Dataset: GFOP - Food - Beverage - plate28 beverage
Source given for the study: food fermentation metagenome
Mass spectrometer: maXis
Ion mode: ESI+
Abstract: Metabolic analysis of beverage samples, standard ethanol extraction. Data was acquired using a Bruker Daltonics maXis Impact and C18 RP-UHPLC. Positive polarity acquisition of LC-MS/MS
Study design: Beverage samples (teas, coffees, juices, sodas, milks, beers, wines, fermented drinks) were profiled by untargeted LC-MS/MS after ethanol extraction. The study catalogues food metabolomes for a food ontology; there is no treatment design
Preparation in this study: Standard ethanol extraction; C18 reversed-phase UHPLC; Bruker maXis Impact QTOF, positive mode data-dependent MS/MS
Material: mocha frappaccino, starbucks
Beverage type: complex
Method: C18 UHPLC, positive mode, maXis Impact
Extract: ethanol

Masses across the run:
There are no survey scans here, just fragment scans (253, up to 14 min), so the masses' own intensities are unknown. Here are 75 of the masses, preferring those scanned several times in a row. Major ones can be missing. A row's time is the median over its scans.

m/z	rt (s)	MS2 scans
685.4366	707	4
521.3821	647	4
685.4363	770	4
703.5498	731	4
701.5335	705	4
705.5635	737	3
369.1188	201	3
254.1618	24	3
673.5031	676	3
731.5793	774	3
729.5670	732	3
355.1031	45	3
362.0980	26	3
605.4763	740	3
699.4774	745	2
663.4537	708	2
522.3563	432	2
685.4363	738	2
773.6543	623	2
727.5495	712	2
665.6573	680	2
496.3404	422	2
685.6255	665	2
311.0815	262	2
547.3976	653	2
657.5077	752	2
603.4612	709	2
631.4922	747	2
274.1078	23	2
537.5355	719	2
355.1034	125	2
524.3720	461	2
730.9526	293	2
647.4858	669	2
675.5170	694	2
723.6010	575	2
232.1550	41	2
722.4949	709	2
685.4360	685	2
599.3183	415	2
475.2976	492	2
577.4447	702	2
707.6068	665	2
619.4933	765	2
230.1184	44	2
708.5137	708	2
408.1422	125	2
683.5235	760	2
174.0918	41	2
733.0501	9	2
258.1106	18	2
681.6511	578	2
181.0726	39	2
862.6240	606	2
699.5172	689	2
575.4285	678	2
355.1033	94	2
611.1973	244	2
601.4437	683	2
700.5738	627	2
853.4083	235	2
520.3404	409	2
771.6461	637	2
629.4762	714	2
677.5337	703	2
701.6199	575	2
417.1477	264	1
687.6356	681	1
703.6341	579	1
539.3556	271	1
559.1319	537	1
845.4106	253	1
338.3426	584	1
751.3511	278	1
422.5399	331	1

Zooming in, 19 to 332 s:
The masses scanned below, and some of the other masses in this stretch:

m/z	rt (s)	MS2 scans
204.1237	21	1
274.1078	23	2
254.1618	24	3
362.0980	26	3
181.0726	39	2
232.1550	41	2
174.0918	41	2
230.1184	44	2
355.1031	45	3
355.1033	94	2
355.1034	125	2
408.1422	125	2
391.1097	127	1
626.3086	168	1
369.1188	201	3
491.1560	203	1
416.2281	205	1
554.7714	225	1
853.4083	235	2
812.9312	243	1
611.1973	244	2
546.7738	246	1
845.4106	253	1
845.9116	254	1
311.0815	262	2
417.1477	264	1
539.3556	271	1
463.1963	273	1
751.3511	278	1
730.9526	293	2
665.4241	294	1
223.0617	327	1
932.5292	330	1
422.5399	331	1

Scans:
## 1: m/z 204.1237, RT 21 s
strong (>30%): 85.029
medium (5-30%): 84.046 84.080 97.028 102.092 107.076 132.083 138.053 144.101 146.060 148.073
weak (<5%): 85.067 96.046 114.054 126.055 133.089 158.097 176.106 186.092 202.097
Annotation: Best ion formula, uncertain: C9H18NO4+. This spectrum alone may not be enough to confirm it.
Assigned peaks:
- m/z 126.055 C6H8NO2+
- m/z 102.092 C5H12NO+
- m/z 97.028 C5H5O2+
- m/z 85.029 C4H5O2+
- m/z 84.080 C5H10N+

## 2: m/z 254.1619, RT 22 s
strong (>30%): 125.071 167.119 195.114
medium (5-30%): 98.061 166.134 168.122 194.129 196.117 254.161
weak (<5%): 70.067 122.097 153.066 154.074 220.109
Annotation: Tentatively Verpacamide A, NC(N)=NCCCC1NC(=O)C2CCCN2C1=O or a related isomer (C11H19N5O2, [M+H]+). Class: Carboxylic acids and derivatives.
Assigned peaks:
- m/z 254.161 C11H20N5O2+ precursor
- m/z 195.114 C10H15N2O2+
- m/z 194.129 C10H16N3O+
- m/z 167.119 C9H15N2O+
- m/z 166.134 C9H16N3+
- m/z 125.071 C6H9N2O+
- m/z 122.097 C8H12N+
- m/z 98.061 C5H8NO+

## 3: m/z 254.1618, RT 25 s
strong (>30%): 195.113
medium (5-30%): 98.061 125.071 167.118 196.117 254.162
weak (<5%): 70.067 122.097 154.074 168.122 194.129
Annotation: Tentatively Verpacamide A, NC(N)=NCCCC1NC(=O)C2CCCN2C1=O or a related isomer (C11H19N5O2, [M+H]+). Class: Carboxylic acids and derivatives.
Assigned peaks:
- m/z 254.162 C11H20N5O2+ precursor
- m/z 195.113 C10H15N2O2+
- m/z 194.129 C10H16N3O+
- m/z 167.118 C9H15N2O+
- m/z 125.071 C6H9N2O+
- m/z 98.061 C5H8NO+

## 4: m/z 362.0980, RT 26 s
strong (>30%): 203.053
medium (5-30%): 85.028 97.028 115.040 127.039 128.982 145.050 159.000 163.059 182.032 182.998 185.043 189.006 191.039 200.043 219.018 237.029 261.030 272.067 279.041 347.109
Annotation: Low-mass fragments fit 115.040 C5H7O3+, 85.028 C4H5O2+. No formula scored well. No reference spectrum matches.

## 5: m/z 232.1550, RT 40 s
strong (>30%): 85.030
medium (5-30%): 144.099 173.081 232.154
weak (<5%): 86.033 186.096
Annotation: Ion formula C11H22NO4+; adduct and structure open.

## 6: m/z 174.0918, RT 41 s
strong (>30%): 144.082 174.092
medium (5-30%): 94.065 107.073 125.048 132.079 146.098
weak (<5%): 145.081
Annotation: Best ion formula, uncertain: C11H12NO+. This spectrum alone may not be enough to confirm it.
Assigned peaks:
- m/z 174.092 C11H12NO+ precursor
- m/z 144.082 C10H10N+
- m/z 107.073 C7H9N+•
- m/z 94.065 C6H8N+

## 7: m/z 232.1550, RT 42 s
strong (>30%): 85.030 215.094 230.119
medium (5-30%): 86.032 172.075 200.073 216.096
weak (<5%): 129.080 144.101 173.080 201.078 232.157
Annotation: Ion formula C11H22NO4+; adduct and structure open. A better scan would help confirm this. Some main peaks are unassigned, so the spectrum may be mixed.

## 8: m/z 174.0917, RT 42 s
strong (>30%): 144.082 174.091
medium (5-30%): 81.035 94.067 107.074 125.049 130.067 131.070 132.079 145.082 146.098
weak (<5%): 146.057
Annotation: Best ion formula, uncertain: C11H12NO+. This spectrum alone may not be enough to confirm it.
Assigned peaks:
- m/z 174.091 C11H12NO+ precursor
- m/z 144.082 C10H10N+
- m/z 107.074 C7H9N+•
- m/z 81.035 C5H5O+

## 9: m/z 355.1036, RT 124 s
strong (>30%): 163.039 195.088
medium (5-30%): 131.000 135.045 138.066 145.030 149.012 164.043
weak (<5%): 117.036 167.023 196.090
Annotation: [M+H]+ of C16H18O9; best candidate, uncertain: Chlorogenic Acid, O=C(C=Cc1ccc(O)c(O)c1)OC1CC(O)(C(=O)O)CC(O)C1O. Class: Organooxygen compounds. This ion alone may not settle the call.
Assigned peaks:
- m/z 163.039 C9H7O3+
- m/z 135.045 C8H7O2+

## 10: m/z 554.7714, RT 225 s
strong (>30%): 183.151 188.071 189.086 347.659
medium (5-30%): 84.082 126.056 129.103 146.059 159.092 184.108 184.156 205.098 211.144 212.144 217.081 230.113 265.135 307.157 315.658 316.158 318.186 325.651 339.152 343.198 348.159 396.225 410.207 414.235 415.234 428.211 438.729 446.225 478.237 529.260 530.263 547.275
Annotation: Low-mass fragments fit 159.092 C10H11N2+, 129.103 C6H13N2O+, 126.056 C6H8NO2+. No formula scored well. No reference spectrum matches.

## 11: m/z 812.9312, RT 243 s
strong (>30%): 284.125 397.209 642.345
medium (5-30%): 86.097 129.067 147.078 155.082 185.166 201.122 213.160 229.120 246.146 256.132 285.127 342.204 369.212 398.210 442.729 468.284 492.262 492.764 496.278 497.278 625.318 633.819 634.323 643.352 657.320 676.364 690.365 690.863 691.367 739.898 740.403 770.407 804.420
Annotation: Low-mass fragments fit 129.067 C5H9N2O2+, 86.097 C5H12N+. No formula scored well. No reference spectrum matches.

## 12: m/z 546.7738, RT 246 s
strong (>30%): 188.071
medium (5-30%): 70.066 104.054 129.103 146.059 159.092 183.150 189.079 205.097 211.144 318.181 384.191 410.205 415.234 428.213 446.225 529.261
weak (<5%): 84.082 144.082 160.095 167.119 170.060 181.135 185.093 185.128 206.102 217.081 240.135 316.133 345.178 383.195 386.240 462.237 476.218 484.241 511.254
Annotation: Low-mass fragments fit 159.092 C10H11N2+, 70.066 C4H8N+. No formula scored well. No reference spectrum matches.

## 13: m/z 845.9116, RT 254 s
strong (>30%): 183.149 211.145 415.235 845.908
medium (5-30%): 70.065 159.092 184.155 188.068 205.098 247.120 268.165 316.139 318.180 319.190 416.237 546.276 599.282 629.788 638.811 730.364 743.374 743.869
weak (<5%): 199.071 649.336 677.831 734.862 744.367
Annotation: Low-mass fragments fit 159.092 C10H11N2+, 70.065 C4H8N+. No formula scored well. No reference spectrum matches.

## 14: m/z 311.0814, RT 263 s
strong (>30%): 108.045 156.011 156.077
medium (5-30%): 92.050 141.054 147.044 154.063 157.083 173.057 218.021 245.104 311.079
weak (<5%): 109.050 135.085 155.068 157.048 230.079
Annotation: Likely Sulfadimethoxine, COc1cc(NS(=O)(=O)c2ccc(N)cc2)nc(OC)n1 (C12H14N4O4S, [M+H]+). Class: Benzene and substituted derivatives.
Chance of each structure for C12H14N4O4S [M+H]+:
- Sulfadimethoxine, COc1cc(NS(=O)(=O)c2ccc(N)cc2)nc(OC)n1 0.78
- sulphamoprine, COc1cc(OC)nc(NS(=O)(=O)c2ccc(N)cc2)n1 0.09
- Sulfadoxine, COc1ncnc(NS(=O)(=O)c2ccc(N)cc2)c1OC 0.05
- not listed 0.08
Assigned peaks:
- m/z 311.079 C12H15N4O4S+ precursor
- m/z 245.104 C12H13N4O2+
- m/z 173.057 C6H9N2O4+
- m/z 156.077 C6H10N3O2+ (piece *Nc1cc(OC)nc(OC)n1)
- m/z 156.011 C6H6NO2S+ (piece *S(=O)(=O)c1ccc(N)cc1)
- m/z 147.044 C9H7O2+
- m/z 108.045 C6H6NO+
- m/z 92.050 C6H6N+ (piece *c1ccc(N)cc1)

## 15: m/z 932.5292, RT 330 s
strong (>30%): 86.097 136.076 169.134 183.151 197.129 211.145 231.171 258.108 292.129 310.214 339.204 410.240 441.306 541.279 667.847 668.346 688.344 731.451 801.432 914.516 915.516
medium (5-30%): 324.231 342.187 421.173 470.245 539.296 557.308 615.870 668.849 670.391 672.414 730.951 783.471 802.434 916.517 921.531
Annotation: Low-mass fragments fit 136.076 C8H10NO+, 86.097 C5H12N+. No formula scored well. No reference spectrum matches.

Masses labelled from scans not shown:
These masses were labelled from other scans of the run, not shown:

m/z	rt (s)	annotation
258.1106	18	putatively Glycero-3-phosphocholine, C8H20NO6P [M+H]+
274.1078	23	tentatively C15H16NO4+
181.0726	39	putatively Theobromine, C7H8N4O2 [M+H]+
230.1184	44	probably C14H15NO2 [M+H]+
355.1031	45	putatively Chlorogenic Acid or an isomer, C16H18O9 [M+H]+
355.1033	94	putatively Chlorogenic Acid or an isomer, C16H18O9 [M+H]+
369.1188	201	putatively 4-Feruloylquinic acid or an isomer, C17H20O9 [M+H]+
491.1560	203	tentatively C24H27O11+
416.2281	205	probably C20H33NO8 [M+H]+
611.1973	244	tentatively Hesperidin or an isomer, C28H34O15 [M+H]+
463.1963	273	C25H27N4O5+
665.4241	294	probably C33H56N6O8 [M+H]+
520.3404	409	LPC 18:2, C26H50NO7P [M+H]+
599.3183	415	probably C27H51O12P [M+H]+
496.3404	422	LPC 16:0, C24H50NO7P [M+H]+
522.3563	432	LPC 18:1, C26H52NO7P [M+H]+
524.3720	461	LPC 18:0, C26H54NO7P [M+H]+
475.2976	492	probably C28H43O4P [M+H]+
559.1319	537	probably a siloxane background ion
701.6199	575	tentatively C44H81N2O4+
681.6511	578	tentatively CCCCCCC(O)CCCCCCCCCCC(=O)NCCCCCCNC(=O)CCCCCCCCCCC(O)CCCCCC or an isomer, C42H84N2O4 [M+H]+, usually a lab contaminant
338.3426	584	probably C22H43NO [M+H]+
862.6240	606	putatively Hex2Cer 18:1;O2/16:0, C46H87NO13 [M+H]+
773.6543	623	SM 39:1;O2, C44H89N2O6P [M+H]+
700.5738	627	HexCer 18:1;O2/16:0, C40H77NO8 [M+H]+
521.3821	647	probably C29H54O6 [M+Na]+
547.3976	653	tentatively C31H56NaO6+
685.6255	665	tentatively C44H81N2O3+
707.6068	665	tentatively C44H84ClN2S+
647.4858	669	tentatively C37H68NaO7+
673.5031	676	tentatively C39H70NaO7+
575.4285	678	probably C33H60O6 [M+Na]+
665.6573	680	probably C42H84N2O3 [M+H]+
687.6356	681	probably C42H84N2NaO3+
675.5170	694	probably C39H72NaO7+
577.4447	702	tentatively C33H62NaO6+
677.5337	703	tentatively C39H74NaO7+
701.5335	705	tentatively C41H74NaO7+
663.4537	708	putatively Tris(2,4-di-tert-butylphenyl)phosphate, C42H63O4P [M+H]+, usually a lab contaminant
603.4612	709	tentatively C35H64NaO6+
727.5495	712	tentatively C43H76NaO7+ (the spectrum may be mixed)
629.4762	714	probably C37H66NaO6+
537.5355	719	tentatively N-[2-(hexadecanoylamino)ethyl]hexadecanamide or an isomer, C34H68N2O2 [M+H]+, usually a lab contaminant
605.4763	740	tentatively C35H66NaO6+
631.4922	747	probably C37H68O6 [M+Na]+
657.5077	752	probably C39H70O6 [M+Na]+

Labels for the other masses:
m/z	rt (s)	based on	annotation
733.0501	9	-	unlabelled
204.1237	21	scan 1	tentatively C9H18NO4+
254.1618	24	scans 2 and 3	tentatively Verpacamide A or an isomer, C11H19N5O2 [M+H]+
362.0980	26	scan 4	unlabelled
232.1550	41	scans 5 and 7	probably C11H22NO4+
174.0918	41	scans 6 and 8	tentatively C11H12NO+
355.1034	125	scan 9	tentatively Chlorogenic Acid, C16H18O9 [M+H]+
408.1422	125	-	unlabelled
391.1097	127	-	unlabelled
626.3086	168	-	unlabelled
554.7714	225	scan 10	unlabelled
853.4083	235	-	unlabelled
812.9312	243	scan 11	unlabelled
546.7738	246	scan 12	unlabelled
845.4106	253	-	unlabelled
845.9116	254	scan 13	unlabelled
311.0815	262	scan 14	likely Sulfadimethoxine, C12H14N4O4S [M+H]+, often an added standard
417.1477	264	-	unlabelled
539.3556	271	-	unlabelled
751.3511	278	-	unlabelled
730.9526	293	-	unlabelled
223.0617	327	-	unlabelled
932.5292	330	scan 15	unlabelled
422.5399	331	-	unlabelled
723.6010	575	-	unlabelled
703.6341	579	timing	probably [M+Na]+ of the molecule that gives 681.6511 (C42H84N2O4), usually a lab contaminant
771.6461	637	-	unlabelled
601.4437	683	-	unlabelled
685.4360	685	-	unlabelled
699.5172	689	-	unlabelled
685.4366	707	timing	probably [M+Na]+ of the molecule that gives 663.4537 (putatively Tris(2,4-di-tert-butylphenyl)phosphate), usually a lab contaminant
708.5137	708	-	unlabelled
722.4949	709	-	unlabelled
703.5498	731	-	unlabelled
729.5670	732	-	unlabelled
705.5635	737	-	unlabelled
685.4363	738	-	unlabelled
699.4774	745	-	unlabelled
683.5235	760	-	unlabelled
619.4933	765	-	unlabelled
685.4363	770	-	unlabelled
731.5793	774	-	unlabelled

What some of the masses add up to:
- At 578 s, 2 masses probably come from one molecule, tentatively CCCCCCC(O)CCCCCCCCCCC(=O)NCCCCCCNC(=O)CCCCCCCCCCC(O)CCCCCC or an isomer (C42H84N2O4), usually a lab contaminant: 681.6511 [M+H]+ and 703.6341 [M+Na]+.
- At 708 s, 2 masses probably come from one molecule, putatively Tris(2,4-di-tert-butylphenyl)phosphate (C42H63O4P), usually a lab contaminant: 663.4537 [M+H]+ and 685.4366 [M+Na]+.